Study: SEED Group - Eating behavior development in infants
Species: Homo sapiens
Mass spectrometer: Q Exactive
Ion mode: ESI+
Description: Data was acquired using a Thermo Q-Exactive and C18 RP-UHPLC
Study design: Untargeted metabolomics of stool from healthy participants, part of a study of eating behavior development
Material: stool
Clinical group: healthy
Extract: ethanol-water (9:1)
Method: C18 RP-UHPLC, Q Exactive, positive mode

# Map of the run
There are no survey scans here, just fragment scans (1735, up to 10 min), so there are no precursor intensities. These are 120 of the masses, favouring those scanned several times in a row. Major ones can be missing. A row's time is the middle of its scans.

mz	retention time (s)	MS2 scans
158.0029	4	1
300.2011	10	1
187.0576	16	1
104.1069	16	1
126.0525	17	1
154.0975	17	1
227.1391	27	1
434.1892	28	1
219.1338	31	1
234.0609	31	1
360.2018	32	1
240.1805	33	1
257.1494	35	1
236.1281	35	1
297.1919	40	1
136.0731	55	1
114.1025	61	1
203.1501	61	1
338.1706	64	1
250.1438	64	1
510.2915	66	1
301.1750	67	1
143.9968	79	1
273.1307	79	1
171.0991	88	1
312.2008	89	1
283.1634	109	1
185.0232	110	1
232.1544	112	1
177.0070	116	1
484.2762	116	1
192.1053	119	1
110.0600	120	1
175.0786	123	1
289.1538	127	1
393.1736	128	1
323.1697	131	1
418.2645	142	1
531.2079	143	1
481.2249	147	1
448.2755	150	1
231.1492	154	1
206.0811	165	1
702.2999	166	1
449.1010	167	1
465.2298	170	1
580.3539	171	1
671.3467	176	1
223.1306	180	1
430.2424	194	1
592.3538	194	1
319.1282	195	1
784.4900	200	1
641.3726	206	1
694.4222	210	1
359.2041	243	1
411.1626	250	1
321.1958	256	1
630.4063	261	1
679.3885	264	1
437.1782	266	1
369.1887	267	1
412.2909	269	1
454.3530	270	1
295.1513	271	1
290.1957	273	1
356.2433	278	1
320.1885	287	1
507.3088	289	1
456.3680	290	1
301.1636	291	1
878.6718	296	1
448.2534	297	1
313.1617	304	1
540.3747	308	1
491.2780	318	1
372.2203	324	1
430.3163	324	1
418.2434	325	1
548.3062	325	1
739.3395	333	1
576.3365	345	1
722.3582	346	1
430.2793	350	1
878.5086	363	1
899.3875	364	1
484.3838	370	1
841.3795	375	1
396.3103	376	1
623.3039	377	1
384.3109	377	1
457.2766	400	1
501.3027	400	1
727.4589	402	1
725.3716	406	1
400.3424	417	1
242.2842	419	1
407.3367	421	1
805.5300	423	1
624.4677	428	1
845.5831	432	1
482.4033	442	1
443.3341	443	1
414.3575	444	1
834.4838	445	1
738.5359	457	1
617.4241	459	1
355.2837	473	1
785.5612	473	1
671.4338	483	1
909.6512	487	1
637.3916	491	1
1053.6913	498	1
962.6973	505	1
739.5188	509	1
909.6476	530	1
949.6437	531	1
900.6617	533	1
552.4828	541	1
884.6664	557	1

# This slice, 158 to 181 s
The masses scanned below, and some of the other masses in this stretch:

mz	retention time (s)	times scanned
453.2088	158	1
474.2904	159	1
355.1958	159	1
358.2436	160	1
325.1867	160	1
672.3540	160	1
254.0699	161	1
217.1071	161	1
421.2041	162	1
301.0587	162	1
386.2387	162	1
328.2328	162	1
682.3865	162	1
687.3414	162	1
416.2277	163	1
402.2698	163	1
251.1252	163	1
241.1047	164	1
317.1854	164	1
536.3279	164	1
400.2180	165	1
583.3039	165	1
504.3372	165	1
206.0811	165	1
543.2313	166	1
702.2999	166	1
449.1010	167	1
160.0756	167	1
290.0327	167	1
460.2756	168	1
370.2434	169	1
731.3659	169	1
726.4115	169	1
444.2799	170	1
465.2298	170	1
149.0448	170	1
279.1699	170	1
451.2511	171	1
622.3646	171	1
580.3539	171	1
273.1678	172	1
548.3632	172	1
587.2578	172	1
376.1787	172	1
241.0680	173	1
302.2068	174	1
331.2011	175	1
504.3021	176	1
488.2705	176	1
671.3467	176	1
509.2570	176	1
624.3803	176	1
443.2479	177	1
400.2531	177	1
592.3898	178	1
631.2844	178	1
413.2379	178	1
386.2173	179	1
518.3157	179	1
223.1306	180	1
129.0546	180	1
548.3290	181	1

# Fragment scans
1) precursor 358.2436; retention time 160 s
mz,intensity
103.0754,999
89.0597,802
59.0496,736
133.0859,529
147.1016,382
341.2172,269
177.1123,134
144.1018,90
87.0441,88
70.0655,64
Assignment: Likely COCCOCCOCCOCCOCCOCCOCCO (C15H32O8, [M+NH4]+).
Candidates for C15H32O8 [M+NH4]+, with the chance of each:
  COCCOCCOCCOCCOCCOCCOCCO 0.78
  something else 0.22
Annotated peaks:
  341.2172 C15H33O8+ loss of NH3
  177.1123 C8H17O4+
  147.1016 C7H15O3+
  103.0754 C5H11O2+
  89.0597 C4H9O2+
  87.0441 C4H7O2+
  59.0496 C3H7O+

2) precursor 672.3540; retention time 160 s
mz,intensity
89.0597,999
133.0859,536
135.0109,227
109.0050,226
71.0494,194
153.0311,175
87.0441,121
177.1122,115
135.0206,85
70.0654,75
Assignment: By mass alone: 89.0597 C4H9O2+, 87.0441 C4H7O2+, 71.0494 C4H7O+, 70.0654 C4H8N+. Often a marker: 89.0597 (polyethylene glycol unit); isomers are possible. No confident formula. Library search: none.

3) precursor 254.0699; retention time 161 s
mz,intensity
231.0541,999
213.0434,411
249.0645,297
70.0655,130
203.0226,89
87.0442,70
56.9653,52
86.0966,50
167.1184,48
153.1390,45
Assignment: Reads as metal adduct ion.

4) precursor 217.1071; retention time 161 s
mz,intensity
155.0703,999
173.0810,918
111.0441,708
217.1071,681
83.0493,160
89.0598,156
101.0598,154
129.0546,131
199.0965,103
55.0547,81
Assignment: Tentatively Lactone G (AA-DEG), O=C1CCCCC(=O)OCCOCCO1 (C10H16O5, [M+H]+).
Candidates for C10H16O5 [M+H]+, with the chance of each:
  Lactone G (AA-DEG), O=C1CCCCC(=O)OCCOCCO1 0.63
  something else 0.37
Annotated peaks:
  217.1071 C10H17O5+ (precursor)
  199.0965 C10H15O4+ loss of H2O
  173.0810 C8H13O4+ loss of C2H4O
  155.0703 C8H11O3+ loss of C2H6O2
  129.0546 C6H9O3+ loss of C4H8O2
  111.0441 C6H7O2+
  101.0598 C5H9O2+
  89.0598 C4H9O2+
  83.0493 C5H7O+
  55.0547 C4H7+

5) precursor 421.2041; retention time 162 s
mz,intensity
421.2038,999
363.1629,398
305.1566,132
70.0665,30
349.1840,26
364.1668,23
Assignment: Ion formula probably C17H34NaO10+.
Annotated peaks:
  421.2038 C17H34NaO10+ (precursor)
  363.1629 C14H28NaO9+ loss of C3H6O
  305.1566 C12H26NaO7+

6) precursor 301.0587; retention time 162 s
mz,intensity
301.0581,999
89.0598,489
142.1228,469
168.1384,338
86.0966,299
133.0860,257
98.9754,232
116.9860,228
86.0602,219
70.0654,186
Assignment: Reads as metal adduct ion. This scan alone may not settle the call.

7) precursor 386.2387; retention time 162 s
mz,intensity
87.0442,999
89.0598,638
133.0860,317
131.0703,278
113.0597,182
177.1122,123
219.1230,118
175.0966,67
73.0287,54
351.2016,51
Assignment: Likely formula C16H32O9 ([M+NH4]+, ion C16H36NO9+).
Candidates for C16H32O9 [M+NH4]+, with the chance of each:
  COC(=O)CCOCCOCCOCCOCCOCCOCCO 0.13
  something else 0.87
Annotated peaks:
  351.2016 C16H31O8+ loss of H2O + NH3
  177.1122 C8H17O4+
  175.0966 C8H15O4+
  131.0703 C6H11O3+
  113.0597 C6H9O2+
  89.0598 C4H9O2+
  87.0442 C4H7O2+
  73.0287 C3H5O2+

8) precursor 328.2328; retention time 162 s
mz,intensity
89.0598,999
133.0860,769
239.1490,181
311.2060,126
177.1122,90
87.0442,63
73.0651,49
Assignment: Likely formula C14H30O7 ([M+NH4]+, ion C14H34NO7+). Class: Organooxygen compounds.
Candidates for C14H30O7 [M+NH4]+, with the chance of each:
  CCOCCOCCOCCOCCOCCOCCO 0.48
  CCC(O)COCCOCCOCCOCCOCCO 0.03
  something else 0.49
Annotated peaks:
  311.2060 C14H31O7+ loss of NH3
  239.1490 C10H23O6+ loss of C4H11NO
  177.1122 C8H17O4+
  89.0598 C4H9O2+
  87.0442 C4H7O2+
  73.0651 C4H9O+

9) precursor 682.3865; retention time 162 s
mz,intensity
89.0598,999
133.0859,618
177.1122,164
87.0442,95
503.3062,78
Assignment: Likely formula C28H56O17 ([M+NH4]+, ion C28H60NO17+). Class: Organooxygen compounds.
Candidates for C28H56O17 [M+NH4]+, with the chance of each:
  OCCOCCOCCOCCOCCOCCOCCOCCOCCOCCOCCOC1OC(CO)C(O)C(O)C1O (in silico) 0.16
  something else 0.84
Annotated peaks:
  503.3062 C22H47O12+
  177.1122 C8H17O4+
  89.0598 C4H9O2+
  87.0442 C4H7O2+

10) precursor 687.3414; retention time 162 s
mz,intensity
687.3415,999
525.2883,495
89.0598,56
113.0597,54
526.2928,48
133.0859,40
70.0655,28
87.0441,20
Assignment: Appears at about the same time as scan 9, and together they fit one molecule, C28H56O17, as [M+NH4]+ there and [M+Na]+ here. That would make the ion C28H56NaO17+.
Candidates for C28H56O17 [M+Na]+, with the chance of each:
  OCCOCCOCCOCCOCCOCCOCCOCCOCCOCCOCCOC1OC(CO)C(O)C(O)C1O (in silico) 0.18
  something else 0.82
Annotated peaks:
  687.3415 C28H56NaO17+ (precursor)
  525.2883 C22H46NaO12+
  113.0597 C6H9O2+
  89.0598 C4H9O2+
  87.0441 C4H7O2+

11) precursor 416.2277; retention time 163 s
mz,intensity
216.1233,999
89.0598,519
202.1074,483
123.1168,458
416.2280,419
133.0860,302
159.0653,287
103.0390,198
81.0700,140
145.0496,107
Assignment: Likely formula C20H33NO8 ([M+H]+, ion C20H34NO8+).
Annotated peaks:
  416.2280 C20H34NO8+ (precursor)
  216.1233 C10H18NO4+
  202.1074 C9H16NO4+
  159.0653 C7H11O4+
  145.0496 C6H9O4+
  123.1168 C9H15+
  103.0390 C4H7O3+
  89.0598 C4H9O2+
  81.0700 C6H9+

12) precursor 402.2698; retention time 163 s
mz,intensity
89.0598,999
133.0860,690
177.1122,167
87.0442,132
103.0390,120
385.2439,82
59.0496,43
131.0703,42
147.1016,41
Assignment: Likely formula C17H36O9 ([M+NH4]+, ion C17H40NO9+). Class: Organooxygen compounds.
Candidates for C17H36O9 [M+NH4]+, with the chance of each:
  COCCOCCOCCOCCOCCOCCOCCOCCO 0.23
  OCCOCCOCCOCCCOCCOCCOCCOCCO (in silico) 0.06
  OCCOCCOCCCOCCOCCOCCOCCOCCO (in silico) 0.03
  something else 0.68
Annotated peaks:
  385.2439 C17H37O9+ loss of NH3
  177.1122 C8H17O4+
  147.1016 C7H15O3+
  131.0703 C6H11O3+
  103.0390 C4H7O3+
  89.0598 C4H9O2+
  87.0442 C4H7O2+
  59.0496 C3H7O+

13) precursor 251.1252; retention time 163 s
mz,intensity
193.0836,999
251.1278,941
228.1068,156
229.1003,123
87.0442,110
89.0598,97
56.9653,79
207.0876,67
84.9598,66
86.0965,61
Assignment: By mass alone: 89.0598 C4H9O2+, 87.0442 C4H7O2+, 86.0965 C5H12N+. No confident formula. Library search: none.

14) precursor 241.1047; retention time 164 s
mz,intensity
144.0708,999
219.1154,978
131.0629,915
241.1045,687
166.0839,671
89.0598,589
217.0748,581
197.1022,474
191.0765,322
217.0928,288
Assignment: By mass alone: 89.0598 C4H9O2+. Often a marker: 89.0598 (polyethylene glycol unit); isomers are possible. No confident formula. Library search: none.

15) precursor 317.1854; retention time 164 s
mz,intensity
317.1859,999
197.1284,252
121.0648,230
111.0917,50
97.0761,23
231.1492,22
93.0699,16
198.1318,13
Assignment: Ion formula probably C18H25N2O3+. This scan alone may not settle the call.
Candidates for C18H21NO3 [M+NH4]+, with the chance of each:
  Hydrocodone, COc1ccc2c3c1OC1C(=O)CCC4C(C2)N(C)CCC314 0.10
  Codeine, COc1ccc2c3c1OC1C(O)C=CC4C(C2)N(C)CCC341 0.06
  Heterocodeine, COC1C=CC2C3Cc4ccc(O)c5c4C2(CCN3C)C1O5 0.03
  something else 0.81
Annotated peaks:
  317.1859 C18H25N2O3+ (precursor)
  231.1492 C14H19N2O+ loss of C4H6O2
  197.1284 C10H17N2O2+
  121.0648 C8H9O+
  111.0917 C6H11N2+
  97.0761 C5H9N2+
  93.0699 C7H9+

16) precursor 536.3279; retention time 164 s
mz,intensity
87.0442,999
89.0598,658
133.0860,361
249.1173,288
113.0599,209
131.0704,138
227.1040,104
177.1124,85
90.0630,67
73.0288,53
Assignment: Likely formula C22H46O13 ([M+NH4]+, ion C22H50NO13+).
Annotated peaks:
  177.1124 C8H17O4+
  131.0704 C6H11O3+
  113.0599 C6H9O2+
  89.0598 C4H9O2+
  87.0442 C4H7O2+
  73.0288 C3H5O2+

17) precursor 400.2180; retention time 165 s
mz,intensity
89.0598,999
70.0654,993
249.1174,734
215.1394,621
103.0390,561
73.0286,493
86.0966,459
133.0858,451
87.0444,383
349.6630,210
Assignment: Ion formula C16H34NO10+; adduct and structure open. This scan alone may not settle the call.
Annotated peaks:
  103.0390 C4H7O3+
  89.0598 C4H9O2+
  87.0444 C4H7O2+
  73.0286 C3H5O2+

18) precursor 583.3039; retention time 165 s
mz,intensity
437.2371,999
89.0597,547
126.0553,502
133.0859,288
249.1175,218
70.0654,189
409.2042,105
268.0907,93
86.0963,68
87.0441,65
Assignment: By mass alone: 126.0553 C6H8NO2+, 89.0597 C4H9O2+, 87.0441 C4H7O2+, 86.0963 C5H12N+, 70.0654 C4H8N+. Often a marker: 89.0597 (polyethylene glycol unit), 70.0654 (proline immonium); isomers are possible. No confident formula. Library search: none.

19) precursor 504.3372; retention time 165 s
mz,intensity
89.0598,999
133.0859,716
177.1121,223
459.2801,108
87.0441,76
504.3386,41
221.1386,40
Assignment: Tentatively CCOCCOCCOCCOCCOCCOCCOCCOCCOCCOCCO (C22H46O11, [M+NH4]+).
Candidates for C22H46O11 [M+NH4]+, with the chance of each:
  CCOCCOCCOCCOCCOCCOCCOCCOCCOCCOCCO 0.64
  OCCOCCOCCOCCOCCCCOCCOCCOCCOCCOCCO 0.03
  something else 0.33
Annotated peaks:
  504.3386 C22H50NO11+ (precursor)
  459.2801 C20H43O11+ loss of C2H7N
  221.1386 C10H21O5+
  177.1121 C8H17O4+
  89.0598 C4H9O2+
  87.0441 C4H7O2+

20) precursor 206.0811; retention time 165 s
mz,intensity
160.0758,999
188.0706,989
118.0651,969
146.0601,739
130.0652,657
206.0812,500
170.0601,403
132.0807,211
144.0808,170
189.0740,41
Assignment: C11H11NO3, seen as [M+H]+. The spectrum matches Indolelactic acid, O=C(O)C(O)Cc1c[nH]c2ccccc12 (MSI level 2).
Annotated peaks:
  206.0812 C11H12NO3+ (precursor)
  188.0706 C11H10NO2+ loss of H2O
  170.0601 C11H8NO+ loss of 2 H2O
  160.0758 C10H10NO+ loss of CH2O2
  146.0601 C9H8NO+ loss of C2H4O2
  144.0808 C10H10N+ loss of CH2O3
  132.0807 C9H10N+ loss of C2H2O3
  130.0652 C9H8N+ indolylmethyl (quinolinium)
  118.0651 C8H8N+ loss of C3H4O3

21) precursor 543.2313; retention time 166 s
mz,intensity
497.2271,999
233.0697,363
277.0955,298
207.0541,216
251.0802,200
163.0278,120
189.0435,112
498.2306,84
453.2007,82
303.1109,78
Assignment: Ion formula probably C26H36N2NaO9+. Another ion of the same compound would help confirm this.
Annotated peaks:
  497.2271 C25H34N2NaO7+ loss of CH2O2
  303.1109 C17H16N2NaO2+
  277.0955 C15H14N2NaO2+
  251.0802 C13H12N2NaO2+

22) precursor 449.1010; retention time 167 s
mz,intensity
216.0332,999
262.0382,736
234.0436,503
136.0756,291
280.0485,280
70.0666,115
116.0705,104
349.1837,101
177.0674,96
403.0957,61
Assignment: Ranked ion formulas (unconfirmed): C20H21N2O8S+, score 0.74. If right, neutral C20H20N2O8S, [M+H]+. Assuming C20H21N2O8S+: peaks explained: 403.0957 C19H19N2O6S+, 280.0485 C9H14NO7S+, 262.0382 C9H12NO6S+, 234.0436 C8H12NO5S+, 216.0332 C8H10NO4S+, 136.0756 C8H10NO+, 116.0705 C5H10NO2+. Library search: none.

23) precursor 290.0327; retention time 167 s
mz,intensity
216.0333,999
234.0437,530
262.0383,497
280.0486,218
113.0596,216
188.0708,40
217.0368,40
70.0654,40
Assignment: Probably not a sample metabolite as such: calcium adduct ion, CaC12H12NO5+.

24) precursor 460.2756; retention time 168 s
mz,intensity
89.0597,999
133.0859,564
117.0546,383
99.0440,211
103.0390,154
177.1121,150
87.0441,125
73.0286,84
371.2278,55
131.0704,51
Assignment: Tentatively O=C(O)CCOCCOCCOCCOCCOCCOCCOCCOCCO (C19H38O11, [M+NH4]+).
Candidates for C19H38O11 [M+NH4]+, with the chance of each:
  O=C(O)CCOCCOCCOCCOCCOCCOCCOCCOCCO 0.53
  something else 0.47
Annotated peaks:
  371.2278 C16H35O9+ loss of C3H7NO2
  177.1121 C8H17O4+
  131.0704 C6H11O3+
  117.0546 C5H9O3+
  103.0390 C4H7O3+
  99.0440 C5H7O2+
  89.0597 C4H9O2+
  87.0441 C4H7O2+
  73.0286 C3H5O2+

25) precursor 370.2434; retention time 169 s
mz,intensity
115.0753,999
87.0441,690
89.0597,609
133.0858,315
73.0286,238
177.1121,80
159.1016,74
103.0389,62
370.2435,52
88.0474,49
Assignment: Likely formula C16H32O8 ([M+NH4]+, ion C16H36NO8+).
Annotated peaks:
  370.2435 C16H36NO8+ (precursor)
  177.1121 C8H17O4+
  159.1016 C8H15O3+
  115.0753 C6H11O2+
  103.0389 C4H7O3+
  89.0597 C4H9O2+
  87.0441 C4H7O2+
  73.0286 C3H5O2+

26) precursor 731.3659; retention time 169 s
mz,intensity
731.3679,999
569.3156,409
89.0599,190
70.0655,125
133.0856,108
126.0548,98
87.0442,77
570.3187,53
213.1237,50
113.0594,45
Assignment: Precursor loses C6H10O5 to 569.3156. By mass alone: 89.0599 C4H9O2+, 87.0442 C4H7O2+, 70.0655 C4H8N+. Often a marker: 89.0599 (polyethylene glycol unit), 70.0655 (proline immonium); isomers are possible. No confident formula. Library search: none.

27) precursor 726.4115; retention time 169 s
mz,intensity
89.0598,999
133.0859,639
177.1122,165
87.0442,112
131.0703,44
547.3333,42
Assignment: Likely formula C30H60O18 ([M+NH4]+, ion C30H64NO18+). Class: Organooxygen compounds.
Candidates for C30H60O18 [M+NH4]+, with the chance of each:
  OCCOCCOCCOCCOCCOCCOCCOCCOCCOCCOCCOCCOC1OC(CO)C(O)C(O)C1O (in silico) 0.18
  something else 0.82
Annotated peaks:
  547.3333 C24H51O13+
  177.1122 C8H17O4+
  131.0703 C6H11O3+
  89.0598 C4H9O2+
  87.0442 C4H7O2+

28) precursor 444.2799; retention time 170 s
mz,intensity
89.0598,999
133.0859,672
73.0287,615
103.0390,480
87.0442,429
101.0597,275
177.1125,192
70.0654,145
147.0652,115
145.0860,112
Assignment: Ion formula probably C19H42NO10+.
Candidates for C19H38O10 [M+NH4]+, with the chance of each:
  CCOC(=O)CCOCCOCCOCCOCCOCCOCCOCCO 0.45
  something else 0.55
Annotated peaks:
  177.1125 C8H17O4+
  147.0652 C6H11O4+
  145.0860 C7H13O3+
  103.0390 C4H7O3+
  101.0597 C5H9O2+
  89.0598 C4H9O2+
  87.0442 C4H7O2+
  73.0287 C3H5O2+

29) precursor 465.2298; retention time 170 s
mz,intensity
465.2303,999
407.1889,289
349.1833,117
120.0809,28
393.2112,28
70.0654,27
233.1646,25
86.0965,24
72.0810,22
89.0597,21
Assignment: Appears at about the same time as scan 24, and together they fit one molecule, C19H38O11, as [M+NH4]+ there and [M+Na]+ here. So this ion is probably C19H38NaO11+.
Annotated peaks:
  465.2303 C19H38NaO11+ (precursor)
  407.1889 C16H32NaO10+ loss of C3H6O
  349.1833 C14H30NaO8+
  89.0597 C4H9O2+

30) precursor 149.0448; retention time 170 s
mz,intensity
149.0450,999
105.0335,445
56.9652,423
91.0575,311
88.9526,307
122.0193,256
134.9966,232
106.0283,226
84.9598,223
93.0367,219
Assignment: Ion formula probably C5H9O5+. This spectrum alone may not be enough to confirm it. Much of the strong signal is not assigned to this ion.

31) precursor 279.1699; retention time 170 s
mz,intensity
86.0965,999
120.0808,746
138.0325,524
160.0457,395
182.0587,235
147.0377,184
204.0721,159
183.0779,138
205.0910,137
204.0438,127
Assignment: Likely formula C15H22N2O3 ([M+H]+, ion C15H23N2O3+).

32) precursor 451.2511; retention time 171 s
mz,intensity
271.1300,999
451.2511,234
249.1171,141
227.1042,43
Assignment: Ion formula C19H40NaO10+; adduct and structure open. Another ion of the same compound would help confirm this. Much of the strong signal is not assigned to this ion.

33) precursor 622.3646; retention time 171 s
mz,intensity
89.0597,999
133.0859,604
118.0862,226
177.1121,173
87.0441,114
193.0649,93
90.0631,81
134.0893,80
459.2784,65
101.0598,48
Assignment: Ion formula probably C26H56NO15+.
Annotated peaks:
  459.2784 C20H43O11+
  193.0649 C14H9O+
  177.1121 C8H17O4+
  101.0598 C5H9O2+
  89.0597 C4H9O2+
  87.0441 C4H7O2+

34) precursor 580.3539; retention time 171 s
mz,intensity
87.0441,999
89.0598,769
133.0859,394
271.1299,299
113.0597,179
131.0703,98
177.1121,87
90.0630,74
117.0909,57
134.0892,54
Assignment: Likely formula C24H50O14 ([M+NH4]+, ion C24H54NO14+).
Candidates for C24H50O14 [M+NH4]+, with the chance of each:
  OCCOCCOCCOCCOCCOCCOOCCOCCOCCOCCOCCOCCO 0.19
  OCCOCCOCCOCCOCCOCCOCCOCCOCCOCCOCCOCCOO 0.05
  something else 0.76
Annotated peaks:
  177.1121 C8H17O4+
  131.0703 C6H11O3+
  117.0909 C6H13O2+
  113.0597 C6H9O2+
  89.0598 C4H9O2+
  87.0441 C4H7O2+

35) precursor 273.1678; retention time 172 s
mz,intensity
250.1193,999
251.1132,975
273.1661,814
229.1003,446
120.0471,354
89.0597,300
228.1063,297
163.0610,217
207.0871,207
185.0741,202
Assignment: Ion formula probably C12H26NaO5+. Another ion of the same compound would help confirm this.

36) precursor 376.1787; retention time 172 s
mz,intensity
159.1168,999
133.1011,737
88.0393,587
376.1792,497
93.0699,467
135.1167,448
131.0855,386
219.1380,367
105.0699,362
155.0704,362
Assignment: Ion formula probably C17H30NO6S+.
Annotated peaks:
  376.1792 C17H30NO6S+ (precursor)
  219.1380 C14H19O2+
  159.1168 C12H15+
  155.0704 C8H11O3+
  135.1167 C10H15+
  131.0855 C10H11+
  105.0699 C8H9+
  93.0699 C7H9+
  88.0393 C3H6NO2+

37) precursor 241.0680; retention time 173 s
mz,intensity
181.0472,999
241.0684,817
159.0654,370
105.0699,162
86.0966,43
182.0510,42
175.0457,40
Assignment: Likely triacetin, CC(=O)OCC(COC(C)=O)OC(C)=O (C9H14O6, [M+Na]+).
Candidates for C9H14O6 [M+Na]+, with the chance of each:
  triacetin, CC(=O)OCC(COC(C)=O)OC(C)=O 0.88
  something else 0.12
Annotated peaks:
  241.0684 C9H14NaO6+ (precursor)
  181.0472 C7H10NaO4+ loss of C2H4O2
  159.0654 C7H11O4+ loss of C2H3NaO2
  105.0699 C8H9+

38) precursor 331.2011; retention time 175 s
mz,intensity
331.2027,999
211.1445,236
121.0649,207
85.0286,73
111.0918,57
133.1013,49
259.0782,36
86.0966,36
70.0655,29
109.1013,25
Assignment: Ion formula probably C19H27N2O3+.
Annotated peaks:
  331.2027 C19H27N2O3+ (precursor)
  211.1445 C11H19N2O2+
  121.0649 C8H9O+
  111.0918 C6H11N2+
  109.1013 C8H13+
  86.0966 C5H12N+
  85.0286 C4H5O2+
  70.0655 C4H8N+

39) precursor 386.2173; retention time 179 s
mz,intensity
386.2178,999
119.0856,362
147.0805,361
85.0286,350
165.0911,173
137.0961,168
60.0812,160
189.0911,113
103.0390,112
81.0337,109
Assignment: Likely formula C19H31NO7 ([M+H]+, ion C19H32NO7+).
Annotated peaks:
  386.2178 C19H32NO7+ (precursor)
  189.0911 C12H13O2+
  165.0911 C10H13O2+
  147.0805 C10H11O+
  137.0961 C9H13O+
  119.0856 C9H11+
  103.0390 C4H7O3+
  85.0286 C4H5O2+
  81.0337 C5H5O+
  60.0812 C3H10N+

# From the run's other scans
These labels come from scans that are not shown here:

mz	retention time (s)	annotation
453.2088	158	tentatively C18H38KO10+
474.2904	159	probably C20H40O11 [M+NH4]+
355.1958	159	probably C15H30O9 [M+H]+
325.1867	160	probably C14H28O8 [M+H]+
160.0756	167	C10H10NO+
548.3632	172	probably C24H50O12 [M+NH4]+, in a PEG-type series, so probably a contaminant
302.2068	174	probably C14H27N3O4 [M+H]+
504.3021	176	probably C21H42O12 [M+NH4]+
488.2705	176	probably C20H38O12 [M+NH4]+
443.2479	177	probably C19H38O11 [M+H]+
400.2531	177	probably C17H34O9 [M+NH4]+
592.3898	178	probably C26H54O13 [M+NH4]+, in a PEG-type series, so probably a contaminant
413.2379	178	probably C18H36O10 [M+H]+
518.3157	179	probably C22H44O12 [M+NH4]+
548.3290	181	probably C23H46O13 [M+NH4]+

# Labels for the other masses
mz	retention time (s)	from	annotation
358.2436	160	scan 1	likely COCCOCCOCCOCCOCCOCCOCCO, C15H32O8 [M+NH4]+, usually a lab contaminant
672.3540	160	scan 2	unlabelled
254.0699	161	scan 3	probably a metal adduct ion
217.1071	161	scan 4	tentatively Lactone G (AA-DEG), C10H16O5 [M+H]+, usually a lab contaminant
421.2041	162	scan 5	tentatively C17H34NaO10+
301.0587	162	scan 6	probably a metal adduct ion
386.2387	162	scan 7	probably C16H32O9 [M+NH4]+
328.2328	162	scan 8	probably C14H30O7 [M+NH4]+
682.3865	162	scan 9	probably C28H56O17 [M+NH4]+, in a PEG-type series, so probably a contaminant
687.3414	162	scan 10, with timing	probably [M+Na]+ of the molecule that gives 682.3865 (C28H56O17), in a PEG-type series, so probably a contaminant
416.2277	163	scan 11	probably C20H33NO8 [M+H]+
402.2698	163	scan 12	probably C17H36O9 [M+NH4]+
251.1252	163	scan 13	unlabelled
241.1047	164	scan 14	unlabelled
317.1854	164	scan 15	tentatively C18H25N2O3+
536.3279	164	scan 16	probably C22H46O13 [M+NH4]+
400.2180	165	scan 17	probably C16H34NO10+
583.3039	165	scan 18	unlabelled
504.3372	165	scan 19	tentatively CCOCCOCCOCCOCCOCCOCCOCCOCCOCCOCCO, C22H46O11 [M+NH4]+, usually a lab contaminant
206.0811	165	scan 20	putatively Indolelactic acid, C11H11NO3 [M+H]+
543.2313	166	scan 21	tentatively C26H36N2NaO9+
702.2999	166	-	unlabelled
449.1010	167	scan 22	unlabelled
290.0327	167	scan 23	probably a calcium adduct ion
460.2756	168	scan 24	tentatively O=C(O)CCOCCOCCOCCOCCOCCOCCOCCOCCO, C19H38O11 [M+NH4]+, usually a lab contaminant
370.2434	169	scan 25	probably C16H32O8 [M+NH4]+
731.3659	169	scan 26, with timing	probably [M+Na]+ of the molecule that gives 726.4115 (C30H60O18), in a PEG-type series, so probably a contaminant
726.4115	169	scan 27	probably C30H60O18 [M+NH4]+, in a PEG-type series, so probably a contaminant
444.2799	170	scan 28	tentatively C19H42NO10+
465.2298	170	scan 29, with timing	probably [M+Na]+ of the molecule that gives 460.2756 (tentatively O=C(O)CCOCCOCCOCCOCCOCCOCCOCCOCCO), usually a lab contaminant
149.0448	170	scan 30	tentatively C5H9O5+ (the spectrum may be mixed)
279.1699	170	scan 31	probably C15H22N2O3 [M+H]+
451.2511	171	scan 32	probably C19H40NaO10+ (the spectrum may be mixed)
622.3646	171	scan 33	tentatively C26H56NO15+
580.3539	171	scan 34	probably C24H50O14 [M+NH4]+
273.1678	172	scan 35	tentatively C12H26NaO5+
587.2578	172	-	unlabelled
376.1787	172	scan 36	tentatively C17H30NO6S+
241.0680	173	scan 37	likely triacetin, C9H14O6 [M+Na]+
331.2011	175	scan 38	tentatively C19H27N2O3+
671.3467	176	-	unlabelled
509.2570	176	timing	probably [M+Na]+ of the molecule that gives 504.3021 (C21H42O12)
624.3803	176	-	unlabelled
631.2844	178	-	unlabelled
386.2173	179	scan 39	probably C19H31NO7 [M+H]+
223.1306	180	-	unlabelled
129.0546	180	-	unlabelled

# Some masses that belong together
- At 162 s, 2 masses probably come from one molecule, C28H56O17, in a PEG-type series, so probably a contaminant: 682.3865 [M+NH4]+ and 687.3414 [M+Na]+.
- At 168 s, 2 masses probably come from one molecule, tentatively O=C(O)CCOCCOCCOCCOCCOCCOCCOCCOCCO (C19H38O11), usually a lab contaminant: 460.2756 [M+NH4]+ and 465.2298 [M+Na]+.
- At 169 s, 2 masses probably come from one molecule, C30H60O18, in a PEG-type series, so probably a contaminant: 726.4115 [M+NH4]+ and 731.3659 [M+Na]+.
- At 176 s, 2 masses probably come from one molecule, C21H42O12: 504.3021 [M+NH4]+ and 509.2570 [M+Na]+.